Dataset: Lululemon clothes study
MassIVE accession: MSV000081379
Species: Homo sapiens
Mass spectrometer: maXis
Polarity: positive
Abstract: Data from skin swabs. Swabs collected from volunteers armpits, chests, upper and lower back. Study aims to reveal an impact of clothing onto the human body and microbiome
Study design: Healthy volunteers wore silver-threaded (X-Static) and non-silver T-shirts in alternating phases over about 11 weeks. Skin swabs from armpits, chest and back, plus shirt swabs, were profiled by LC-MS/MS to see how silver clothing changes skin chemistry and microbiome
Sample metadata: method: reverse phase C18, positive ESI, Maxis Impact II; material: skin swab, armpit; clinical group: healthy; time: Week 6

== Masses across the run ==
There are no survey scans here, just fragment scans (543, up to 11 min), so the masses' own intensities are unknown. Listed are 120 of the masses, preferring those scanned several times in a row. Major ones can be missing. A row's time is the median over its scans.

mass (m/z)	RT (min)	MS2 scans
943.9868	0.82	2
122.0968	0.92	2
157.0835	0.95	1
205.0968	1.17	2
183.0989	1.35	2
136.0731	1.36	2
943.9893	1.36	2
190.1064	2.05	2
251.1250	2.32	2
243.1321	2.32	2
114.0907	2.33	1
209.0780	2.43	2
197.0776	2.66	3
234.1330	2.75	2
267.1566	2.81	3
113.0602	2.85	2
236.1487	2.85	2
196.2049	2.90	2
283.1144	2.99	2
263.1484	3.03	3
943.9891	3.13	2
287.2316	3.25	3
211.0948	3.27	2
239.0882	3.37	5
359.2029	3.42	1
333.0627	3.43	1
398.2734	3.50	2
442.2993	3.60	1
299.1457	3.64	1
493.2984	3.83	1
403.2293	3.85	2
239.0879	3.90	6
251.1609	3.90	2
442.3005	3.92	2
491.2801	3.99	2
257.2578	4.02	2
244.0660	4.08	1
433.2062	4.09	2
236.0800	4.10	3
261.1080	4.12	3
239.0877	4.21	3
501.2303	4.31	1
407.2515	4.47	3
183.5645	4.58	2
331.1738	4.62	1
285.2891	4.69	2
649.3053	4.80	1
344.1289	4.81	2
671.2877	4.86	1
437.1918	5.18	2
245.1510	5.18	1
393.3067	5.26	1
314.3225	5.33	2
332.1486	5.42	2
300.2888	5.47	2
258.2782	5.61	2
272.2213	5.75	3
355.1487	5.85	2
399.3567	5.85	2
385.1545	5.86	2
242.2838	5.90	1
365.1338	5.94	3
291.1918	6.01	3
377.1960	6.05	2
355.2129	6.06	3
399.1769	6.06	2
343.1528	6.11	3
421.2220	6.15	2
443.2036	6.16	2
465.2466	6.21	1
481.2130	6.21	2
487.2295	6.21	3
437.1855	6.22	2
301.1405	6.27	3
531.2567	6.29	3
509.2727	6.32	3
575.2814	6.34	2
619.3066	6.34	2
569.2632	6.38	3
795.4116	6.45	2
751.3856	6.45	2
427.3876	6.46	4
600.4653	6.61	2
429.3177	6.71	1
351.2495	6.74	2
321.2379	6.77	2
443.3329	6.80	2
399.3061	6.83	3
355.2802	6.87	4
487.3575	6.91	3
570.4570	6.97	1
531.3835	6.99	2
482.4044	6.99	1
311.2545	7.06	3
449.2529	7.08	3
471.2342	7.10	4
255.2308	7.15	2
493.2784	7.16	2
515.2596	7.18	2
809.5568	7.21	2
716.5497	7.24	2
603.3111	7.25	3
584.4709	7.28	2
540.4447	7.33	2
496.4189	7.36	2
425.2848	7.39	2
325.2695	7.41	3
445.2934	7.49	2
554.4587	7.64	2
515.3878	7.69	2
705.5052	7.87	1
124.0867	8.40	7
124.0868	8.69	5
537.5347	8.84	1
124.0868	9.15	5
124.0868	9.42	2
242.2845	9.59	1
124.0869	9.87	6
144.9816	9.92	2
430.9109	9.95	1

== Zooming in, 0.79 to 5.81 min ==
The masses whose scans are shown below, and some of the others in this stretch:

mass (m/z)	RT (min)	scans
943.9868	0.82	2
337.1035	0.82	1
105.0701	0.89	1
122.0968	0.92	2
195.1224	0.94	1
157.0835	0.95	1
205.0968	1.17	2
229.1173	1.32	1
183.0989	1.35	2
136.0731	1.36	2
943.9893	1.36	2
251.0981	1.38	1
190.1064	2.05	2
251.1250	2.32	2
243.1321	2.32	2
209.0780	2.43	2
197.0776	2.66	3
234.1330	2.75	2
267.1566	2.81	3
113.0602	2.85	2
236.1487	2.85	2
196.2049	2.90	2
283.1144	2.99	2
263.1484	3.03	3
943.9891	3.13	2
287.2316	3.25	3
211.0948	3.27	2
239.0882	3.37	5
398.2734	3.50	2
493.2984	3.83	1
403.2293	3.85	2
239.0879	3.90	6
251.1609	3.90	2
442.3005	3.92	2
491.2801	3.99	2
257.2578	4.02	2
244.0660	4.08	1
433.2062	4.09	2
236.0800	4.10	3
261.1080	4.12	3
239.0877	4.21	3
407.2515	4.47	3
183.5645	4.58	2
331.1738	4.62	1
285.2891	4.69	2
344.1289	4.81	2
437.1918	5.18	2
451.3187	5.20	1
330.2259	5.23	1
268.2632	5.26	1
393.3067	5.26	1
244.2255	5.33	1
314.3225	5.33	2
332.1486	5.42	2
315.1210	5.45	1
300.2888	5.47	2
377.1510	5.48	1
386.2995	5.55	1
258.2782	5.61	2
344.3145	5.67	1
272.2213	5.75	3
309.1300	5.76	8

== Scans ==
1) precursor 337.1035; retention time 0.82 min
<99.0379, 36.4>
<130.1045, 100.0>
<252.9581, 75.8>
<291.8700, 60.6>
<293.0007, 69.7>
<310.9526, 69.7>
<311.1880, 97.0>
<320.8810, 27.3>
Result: Ion formula probably C18H18NaO5+. This ion alone may not settle the call.

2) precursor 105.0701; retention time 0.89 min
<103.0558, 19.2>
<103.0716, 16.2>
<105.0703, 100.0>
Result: The ion is C8H9+. This scan alone may not settle the call.

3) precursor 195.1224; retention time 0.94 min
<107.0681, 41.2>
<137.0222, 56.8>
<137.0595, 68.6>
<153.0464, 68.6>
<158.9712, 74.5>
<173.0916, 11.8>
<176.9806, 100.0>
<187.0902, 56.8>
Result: Ion formula probably C8H19O5+. This ion alone may not settle the call. Some main peaks are unassigned, so the spectrum may be mixed.

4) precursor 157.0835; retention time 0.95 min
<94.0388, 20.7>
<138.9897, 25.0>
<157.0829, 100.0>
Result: Ion formula probably C6H14NaO3+. This scan alone may not settle the call.

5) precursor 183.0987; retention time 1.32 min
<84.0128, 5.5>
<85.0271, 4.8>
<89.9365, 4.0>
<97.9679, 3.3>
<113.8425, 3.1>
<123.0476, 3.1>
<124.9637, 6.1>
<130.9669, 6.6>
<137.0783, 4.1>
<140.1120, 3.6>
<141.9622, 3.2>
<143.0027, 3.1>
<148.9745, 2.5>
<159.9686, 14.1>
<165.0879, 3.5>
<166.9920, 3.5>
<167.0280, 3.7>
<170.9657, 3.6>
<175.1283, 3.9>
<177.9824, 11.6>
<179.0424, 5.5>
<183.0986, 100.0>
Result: Likely inorganic or metal-containing ion. This scan alone may not settle the call.

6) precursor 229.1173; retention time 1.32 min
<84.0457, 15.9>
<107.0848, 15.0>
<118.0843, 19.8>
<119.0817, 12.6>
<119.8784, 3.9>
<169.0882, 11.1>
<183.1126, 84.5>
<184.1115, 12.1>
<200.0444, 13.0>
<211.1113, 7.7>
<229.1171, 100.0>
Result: Tentatively Pyroglutamylvaline, CC(C)C(NC(=O)C1CCC(=O)N1)C(=O)O or a related isomer (C10H16N2O4, [M+H]+). Likely class: Carboxylic acids and derivatives.
Annotated peaks:
84.0457 C4H6NO+
107.0848 C8H11+
119.0817 C4H11N2O2+
183.1126 C9H15N2O2+ (loss of CH2O2)
229.1171 precursor

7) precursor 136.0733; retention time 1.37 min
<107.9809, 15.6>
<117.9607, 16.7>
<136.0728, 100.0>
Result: Ion formula probably C6H11NNaO+. This scan alone may not settle the call.

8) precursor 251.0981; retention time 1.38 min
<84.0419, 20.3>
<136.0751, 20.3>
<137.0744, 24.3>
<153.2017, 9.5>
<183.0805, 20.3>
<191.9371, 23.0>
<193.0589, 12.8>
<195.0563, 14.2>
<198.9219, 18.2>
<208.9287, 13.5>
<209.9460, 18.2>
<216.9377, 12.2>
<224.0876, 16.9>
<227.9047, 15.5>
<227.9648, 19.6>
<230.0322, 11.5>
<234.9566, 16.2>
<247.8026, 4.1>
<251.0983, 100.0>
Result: Elutes with scan 6, and the two masses fit one molecule, C10H16N2O4, as [M+H]+ there and [M+Na]+ here. So this ion is probably C10H16N2NaO4+.

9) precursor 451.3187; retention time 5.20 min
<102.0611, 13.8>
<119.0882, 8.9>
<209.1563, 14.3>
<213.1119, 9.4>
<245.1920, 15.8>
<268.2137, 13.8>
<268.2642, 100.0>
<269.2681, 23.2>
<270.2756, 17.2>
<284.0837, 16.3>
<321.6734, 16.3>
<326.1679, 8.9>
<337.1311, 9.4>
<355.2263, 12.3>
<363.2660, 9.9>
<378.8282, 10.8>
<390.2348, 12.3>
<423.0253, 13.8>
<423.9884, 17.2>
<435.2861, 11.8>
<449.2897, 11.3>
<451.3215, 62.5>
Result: Ion formula probably C22H47N2O5S+. This scan alone may not settle the call.

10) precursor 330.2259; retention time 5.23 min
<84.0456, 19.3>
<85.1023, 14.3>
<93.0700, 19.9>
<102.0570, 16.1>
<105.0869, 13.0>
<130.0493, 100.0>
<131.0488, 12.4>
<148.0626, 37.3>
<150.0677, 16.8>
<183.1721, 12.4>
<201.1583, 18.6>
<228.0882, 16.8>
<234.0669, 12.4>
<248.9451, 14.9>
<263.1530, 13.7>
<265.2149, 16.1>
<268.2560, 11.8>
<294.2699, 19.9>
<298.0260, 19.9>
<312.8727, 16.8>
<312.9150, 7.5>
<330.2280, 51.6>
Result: Tentatively glutamate dodecanoic acid, CCCCCCCCCCCC(=O)NC(CCC(=O)O)C(=O)O or a related isomer (C17H31NO5, [M+H]+).

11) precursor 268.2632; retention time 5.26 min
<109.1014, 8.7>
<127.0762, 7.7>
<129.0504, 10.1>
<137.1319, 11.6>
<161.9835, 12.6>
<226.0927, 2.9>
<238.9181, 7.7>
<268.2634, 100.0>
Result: Ion formula probably C17H34NO+. Possibly formed in the source.

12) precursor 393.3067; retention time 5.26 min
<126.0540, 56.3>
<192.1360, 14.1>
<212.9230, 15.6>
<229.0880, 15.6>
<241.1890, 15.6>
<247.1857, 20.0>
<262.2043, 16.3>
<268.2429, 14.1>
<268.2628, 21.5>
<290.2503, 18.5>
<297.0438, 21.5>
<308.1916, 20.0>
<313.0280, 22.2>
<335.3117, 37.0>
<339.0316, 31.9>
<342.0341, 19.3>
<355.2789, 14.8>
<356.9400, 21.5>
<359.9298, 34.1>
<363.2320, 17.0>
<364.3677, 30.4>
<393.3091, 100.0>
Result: Ion formula probably C21H42N2NaO3+. This scan alone may not settle the call. Some main peaks are unassigned, so the spectrum may be mixed.

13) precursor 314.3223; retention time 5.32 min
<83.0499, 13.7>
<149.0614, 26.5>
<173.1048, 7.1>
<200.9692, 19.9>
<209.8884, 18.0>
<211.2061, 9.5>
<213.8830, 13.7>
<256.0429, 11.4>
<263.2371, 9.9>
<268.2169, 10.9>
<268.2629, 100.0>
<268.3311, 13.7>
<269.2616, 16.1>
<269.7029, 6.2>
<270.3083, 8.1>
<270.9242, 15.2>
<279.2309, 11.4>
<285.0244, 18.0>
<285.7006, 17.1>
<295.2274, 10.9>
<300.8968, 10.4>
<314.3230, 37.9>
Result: Ion formula probably C19H41N2O+. What was isolated is the M+1 isotope of that ion.

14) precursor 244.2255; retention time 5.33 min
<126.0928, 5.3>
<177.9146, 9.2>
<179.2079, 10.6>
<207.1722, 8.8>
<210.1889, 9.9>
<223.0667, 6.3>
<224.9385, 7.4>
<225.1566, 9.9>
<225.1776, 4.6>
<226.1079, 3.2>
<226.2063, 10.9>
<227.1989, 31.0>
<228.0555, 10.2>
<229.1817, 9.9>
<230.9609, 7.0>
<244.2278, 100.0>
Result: Ion formula probably C14H30NO2+. This scan alone may not settle the call.

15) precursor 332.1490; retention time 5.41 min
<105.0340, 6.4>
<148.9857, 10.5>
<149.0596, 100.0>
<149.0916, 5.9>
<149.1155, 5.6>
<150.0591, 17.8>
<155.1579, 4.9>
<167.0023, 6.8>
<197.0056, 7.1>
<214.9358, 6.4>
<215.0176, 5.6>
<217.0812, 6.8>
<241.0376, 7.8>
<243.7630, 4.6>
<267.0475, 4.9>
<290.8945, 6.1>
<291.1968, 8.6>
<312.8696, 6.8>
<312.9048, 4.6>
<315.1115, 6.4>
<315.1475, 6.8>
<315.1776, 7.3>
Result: Ion formula probably C18H22NO5+.
Annotated peaks:
105.0340 C7H5O+
149.0596 C9H9O2+

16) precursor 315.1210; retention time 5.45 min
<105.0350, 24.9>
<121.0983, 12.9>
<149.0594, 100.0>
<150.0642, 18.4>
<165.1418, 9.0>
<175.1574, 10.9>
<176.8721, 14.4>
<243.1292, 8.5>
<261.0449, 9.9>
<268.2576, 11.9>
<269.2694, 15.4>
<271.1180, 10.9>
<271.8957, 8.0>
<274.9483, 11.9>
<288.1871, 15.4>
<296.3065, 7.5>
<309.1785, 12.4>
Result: [M+H]+ of C18H18O5, probably Diethylene glycol dibenzoate, O=C(OCCOCCOC(=O)c1ccccc1)c1ccccc1.

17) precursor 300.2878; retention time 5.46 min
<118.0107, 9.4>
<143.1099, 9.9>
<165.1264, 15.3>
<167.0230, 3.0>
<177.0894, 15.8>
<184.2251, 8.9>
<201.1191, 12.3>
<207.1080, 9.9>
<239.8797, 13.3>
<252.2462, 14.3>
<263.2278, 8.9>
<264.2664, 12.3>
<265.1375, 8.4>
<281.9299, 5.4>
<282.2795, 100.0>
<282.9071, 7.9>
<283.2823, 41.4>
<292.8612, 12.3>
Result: C18H38NO2+; most likely C18H37NO2 as [M+H]+. No structure assigned.
Annotated peaks:
165.1264 C11H17O+
264.2664 C18H34N+ (loss of 2 H2O)
282.2795 C18H36NO+ (loss of H2O)

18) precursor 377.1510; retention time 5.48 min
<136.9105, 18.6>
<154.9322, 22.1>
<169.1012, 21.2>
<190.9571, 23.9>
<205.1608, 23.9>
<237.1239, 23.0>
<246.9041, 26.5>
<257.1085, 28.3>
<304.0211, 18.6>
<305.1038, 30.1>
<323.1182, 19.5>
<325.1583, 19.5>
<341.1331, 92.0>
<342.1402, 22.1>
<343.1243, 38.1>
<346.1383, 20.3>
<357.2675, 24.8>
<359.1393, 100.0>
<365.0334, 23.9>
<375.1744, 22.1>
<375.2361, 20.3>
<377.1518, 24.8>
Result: Ion formula probably C19H22FN2O5+.
Annotated peaks:
323.1182 C19H16FN2O2+ (loss of 3 H2O)
341.1331 C19H18FN2O3+ (loss of 2 H2O)
359.1393 C19H20FN2O4+ (loss of H2O)
377.1518 precursor

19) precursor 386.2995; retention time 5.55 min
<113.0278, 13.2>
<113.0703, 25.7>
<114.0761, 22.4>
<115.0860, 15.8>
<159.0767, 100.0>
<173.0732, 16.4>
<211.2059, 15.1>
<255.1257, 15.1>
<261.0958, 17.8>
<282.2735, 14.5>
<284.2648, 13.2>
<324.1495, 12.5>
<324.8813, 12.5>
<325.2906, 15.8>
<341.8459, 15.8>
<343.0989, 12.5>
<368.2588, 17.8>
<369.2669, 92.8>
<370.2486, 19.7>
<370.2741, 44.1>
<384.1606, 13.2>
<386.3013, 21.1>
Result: C20H40N3O4+; most likely C20H39N3O4 as [M+H]+. No structure assigned.

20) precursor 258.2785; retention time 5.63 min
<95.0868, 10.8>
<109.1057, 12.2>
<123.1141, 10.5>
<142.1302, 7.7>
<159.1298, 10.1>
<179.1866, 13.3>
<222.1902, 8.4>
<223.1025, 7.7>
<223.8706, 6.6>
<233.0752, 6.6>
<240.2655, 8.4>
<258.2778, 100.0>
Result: The ion is C16H36NO+. This scan alone may not settle the call.

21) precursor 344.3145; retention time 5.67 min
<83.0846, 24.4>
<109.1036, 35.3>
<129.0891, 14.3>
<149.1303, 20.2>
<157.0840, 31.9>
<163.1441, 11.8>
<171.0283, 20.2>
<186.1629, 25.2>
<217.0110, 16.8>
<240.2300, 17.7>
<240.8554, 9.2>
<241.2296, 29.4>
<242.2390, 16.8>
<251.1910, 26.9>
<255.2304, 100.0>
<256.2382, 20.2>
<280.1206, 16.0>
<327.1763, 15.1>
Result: Ion formula probably C20H42NO3+.

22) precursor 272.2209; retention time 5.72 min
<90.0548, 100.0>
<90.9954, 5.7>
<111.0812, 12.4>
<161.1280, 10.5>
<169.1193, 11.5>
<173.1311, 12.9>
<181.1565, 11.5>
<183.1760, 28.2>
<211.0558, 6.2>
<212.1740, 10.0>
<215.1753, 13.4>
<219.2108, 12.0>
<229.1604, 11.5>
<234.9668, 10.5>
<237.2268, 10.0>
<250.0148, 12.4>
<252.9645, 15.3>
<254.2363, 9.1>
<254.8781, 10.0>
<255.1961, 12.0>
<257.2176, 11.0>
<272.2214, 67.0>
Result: C15H30NO3+; most likely C15H29NO3 as [M+H]+. No structure assigned. Likely class: Carboxylic acids and derivatives.
Annotated peaks:
90.0548 C3H8NO2+
111.0812 C7H11O+
173.1311 C13H17+
183.1760 C12H23O+ (loss of C3H7NO2)
255.1961 C15H27O3+ (loss of NH3)
272.2214 precursor
Chance of each structure for C15H29NO3 [M+H]+:
N-Dodecanoyl-N-methylglycine, CCCCCCCCCCCC(=O)N(C)CC(=O)O, p=21%
3-(dodecanoylamino)propanoic acid, CCCCCCCCCCCC(=O)NCCC(=O)O, p=6%
2-(dodecanoylamino)propanoic acid, CCCCCCCCCCCC(=O)NC(C)C(=O)O, p=5%
not listed, p=68%

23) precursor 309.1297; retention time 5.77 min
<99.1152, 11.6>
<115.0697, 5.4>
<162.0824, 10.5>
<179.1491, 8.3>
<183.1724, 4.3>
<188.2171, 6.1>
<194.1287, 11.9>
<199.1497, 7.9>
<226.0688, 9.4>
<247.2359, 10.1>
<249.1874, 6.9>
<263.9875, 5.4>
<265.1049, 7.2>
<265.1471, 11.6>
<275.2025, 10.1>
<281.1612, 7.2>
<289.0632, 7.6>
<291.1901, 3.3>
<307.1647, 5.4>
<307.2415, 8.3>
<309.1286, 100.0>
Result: The ion is C14H22NaO6+. This ion alone may not settle the call.

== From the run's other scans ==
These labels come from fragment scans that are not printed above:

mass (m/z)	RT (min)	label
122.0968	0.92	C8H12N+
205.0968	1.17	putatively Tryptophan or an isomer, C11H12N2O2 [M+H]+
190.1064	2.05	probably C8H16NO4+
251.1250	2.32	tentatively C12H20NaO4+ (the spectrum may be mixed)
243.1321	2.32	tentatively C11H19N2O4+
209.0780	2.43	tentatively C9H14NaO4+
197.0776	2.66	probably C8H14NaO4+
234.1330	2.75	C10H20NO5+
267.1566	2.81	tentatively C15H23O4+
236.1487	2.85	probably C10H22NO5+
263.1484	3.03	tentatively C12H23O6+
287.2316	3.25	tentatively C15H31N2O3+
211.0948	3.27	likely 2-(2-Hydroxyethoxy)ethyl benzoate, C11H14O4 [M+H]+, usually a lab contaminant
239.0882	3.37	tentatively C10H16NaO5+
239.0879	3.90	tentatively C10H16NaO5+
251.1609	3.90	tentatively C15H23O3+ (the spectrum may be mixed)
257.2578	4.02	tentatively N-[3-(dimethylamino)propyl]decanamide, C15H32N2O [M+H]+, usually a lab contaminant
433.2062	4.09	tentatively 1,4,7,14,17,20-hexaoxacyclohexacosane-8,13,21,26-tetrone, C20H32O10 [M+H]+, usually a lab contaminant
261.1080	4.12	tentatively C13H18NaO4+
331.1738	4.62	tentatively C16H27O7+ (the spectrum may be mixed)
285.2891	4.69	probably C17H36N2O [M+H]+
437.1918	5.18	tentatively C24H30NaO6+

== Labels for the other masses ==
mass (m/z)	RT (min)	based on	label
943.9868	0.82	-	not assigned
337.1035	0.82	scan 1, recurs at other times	tentatively C18H18NaO5+ (perhaps background, or a peak's tail)
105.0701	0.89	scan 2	probably C8H9+
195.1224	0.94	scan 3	tentatively C8H19O5+ (the spectrum may be mixed)
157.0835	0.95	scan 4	tentatively C6H14NaO3+
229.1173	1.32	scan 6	tentatively Pyroglutamylvaline or an isomer, C10H16N2O4 [M+H]+
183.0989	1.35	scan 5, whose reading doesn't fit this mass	not assigned
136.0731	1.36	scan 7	tentatively C6H11NNaO+
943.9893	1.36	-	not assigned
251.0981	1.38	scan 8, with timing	probably [M+Na]+ of the molecule that gives 229.1173 (tentatively Pyroglutamylvaline or an isomer)
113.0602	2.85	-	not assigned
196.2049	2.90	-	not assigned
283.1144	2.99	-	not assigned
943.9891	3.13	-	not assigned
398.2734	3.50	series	likely a PEG-type polymer or detergent, one of a series with steps of C2H4O
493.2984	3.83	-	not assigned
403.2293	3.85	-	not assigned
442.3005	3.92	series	likely a PEG-type polymer or detergent, one of a series with steps of C2H4O
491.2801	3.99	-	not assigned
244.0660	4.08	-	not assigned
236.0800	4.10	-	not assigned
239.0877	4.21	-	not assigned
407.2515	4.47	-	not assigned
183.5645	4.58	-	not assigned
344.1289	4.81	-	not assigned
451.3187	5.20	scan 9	tentatively C22H47N2O5S+
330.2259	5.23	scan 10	tentatively glutamate dodecanoic acid or an isomer, C17H31NO5 [M+H]+
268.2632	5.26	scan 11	tentatively C17H34NO+
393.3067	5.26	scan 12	tentatively C21H42N2NaO3+ (the spectrum may be mixed)
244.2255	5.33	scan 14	tentatively C14H30NO2+
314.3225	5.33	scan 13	perhaps an isotope peak of C19H41N2O+
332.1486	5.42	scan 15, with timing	probably [M+NH4]+ of the molecule that gives 315.1210 (likely Diethylene glycol dibenzoate), usually a lab contaminant
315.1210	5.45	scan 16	likely Diethylene glycol dibenzoate, C18H18O5 [M+H]+, usually a lab contaminant
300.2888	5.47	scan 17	probably C18H37NO2 [M+H]+
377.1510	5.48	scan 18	tentatively C19H22FN2O5+
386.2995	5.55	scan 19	probably C20H39N3O4 [M+H]+
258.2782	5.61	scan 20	probably C16H36NO+
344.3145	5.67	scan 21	tentatively C20H42NO3+
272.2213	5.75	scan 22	probably C15H29NO3 [M+H]+
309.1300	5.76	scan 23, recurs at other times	probably C14H22NaO6+ (perhaps background, or a peak's tail)

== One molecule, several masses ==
- At 1.32 min, 2 masses probably come from one molecule, tentatively Pyroglutamylvaline or an isomer (C10H16N2O4): 229.1173 [M+H]+ and 251.0981 [M+Na]+.
- At 5.45 min, 2 masses probably come from one molecule, likely Diethylene glycol dibenzoate (C18H18O5), usually a lab contaminant: 315.1210 [M+H]+ and 332.1486 [M+NH4]+.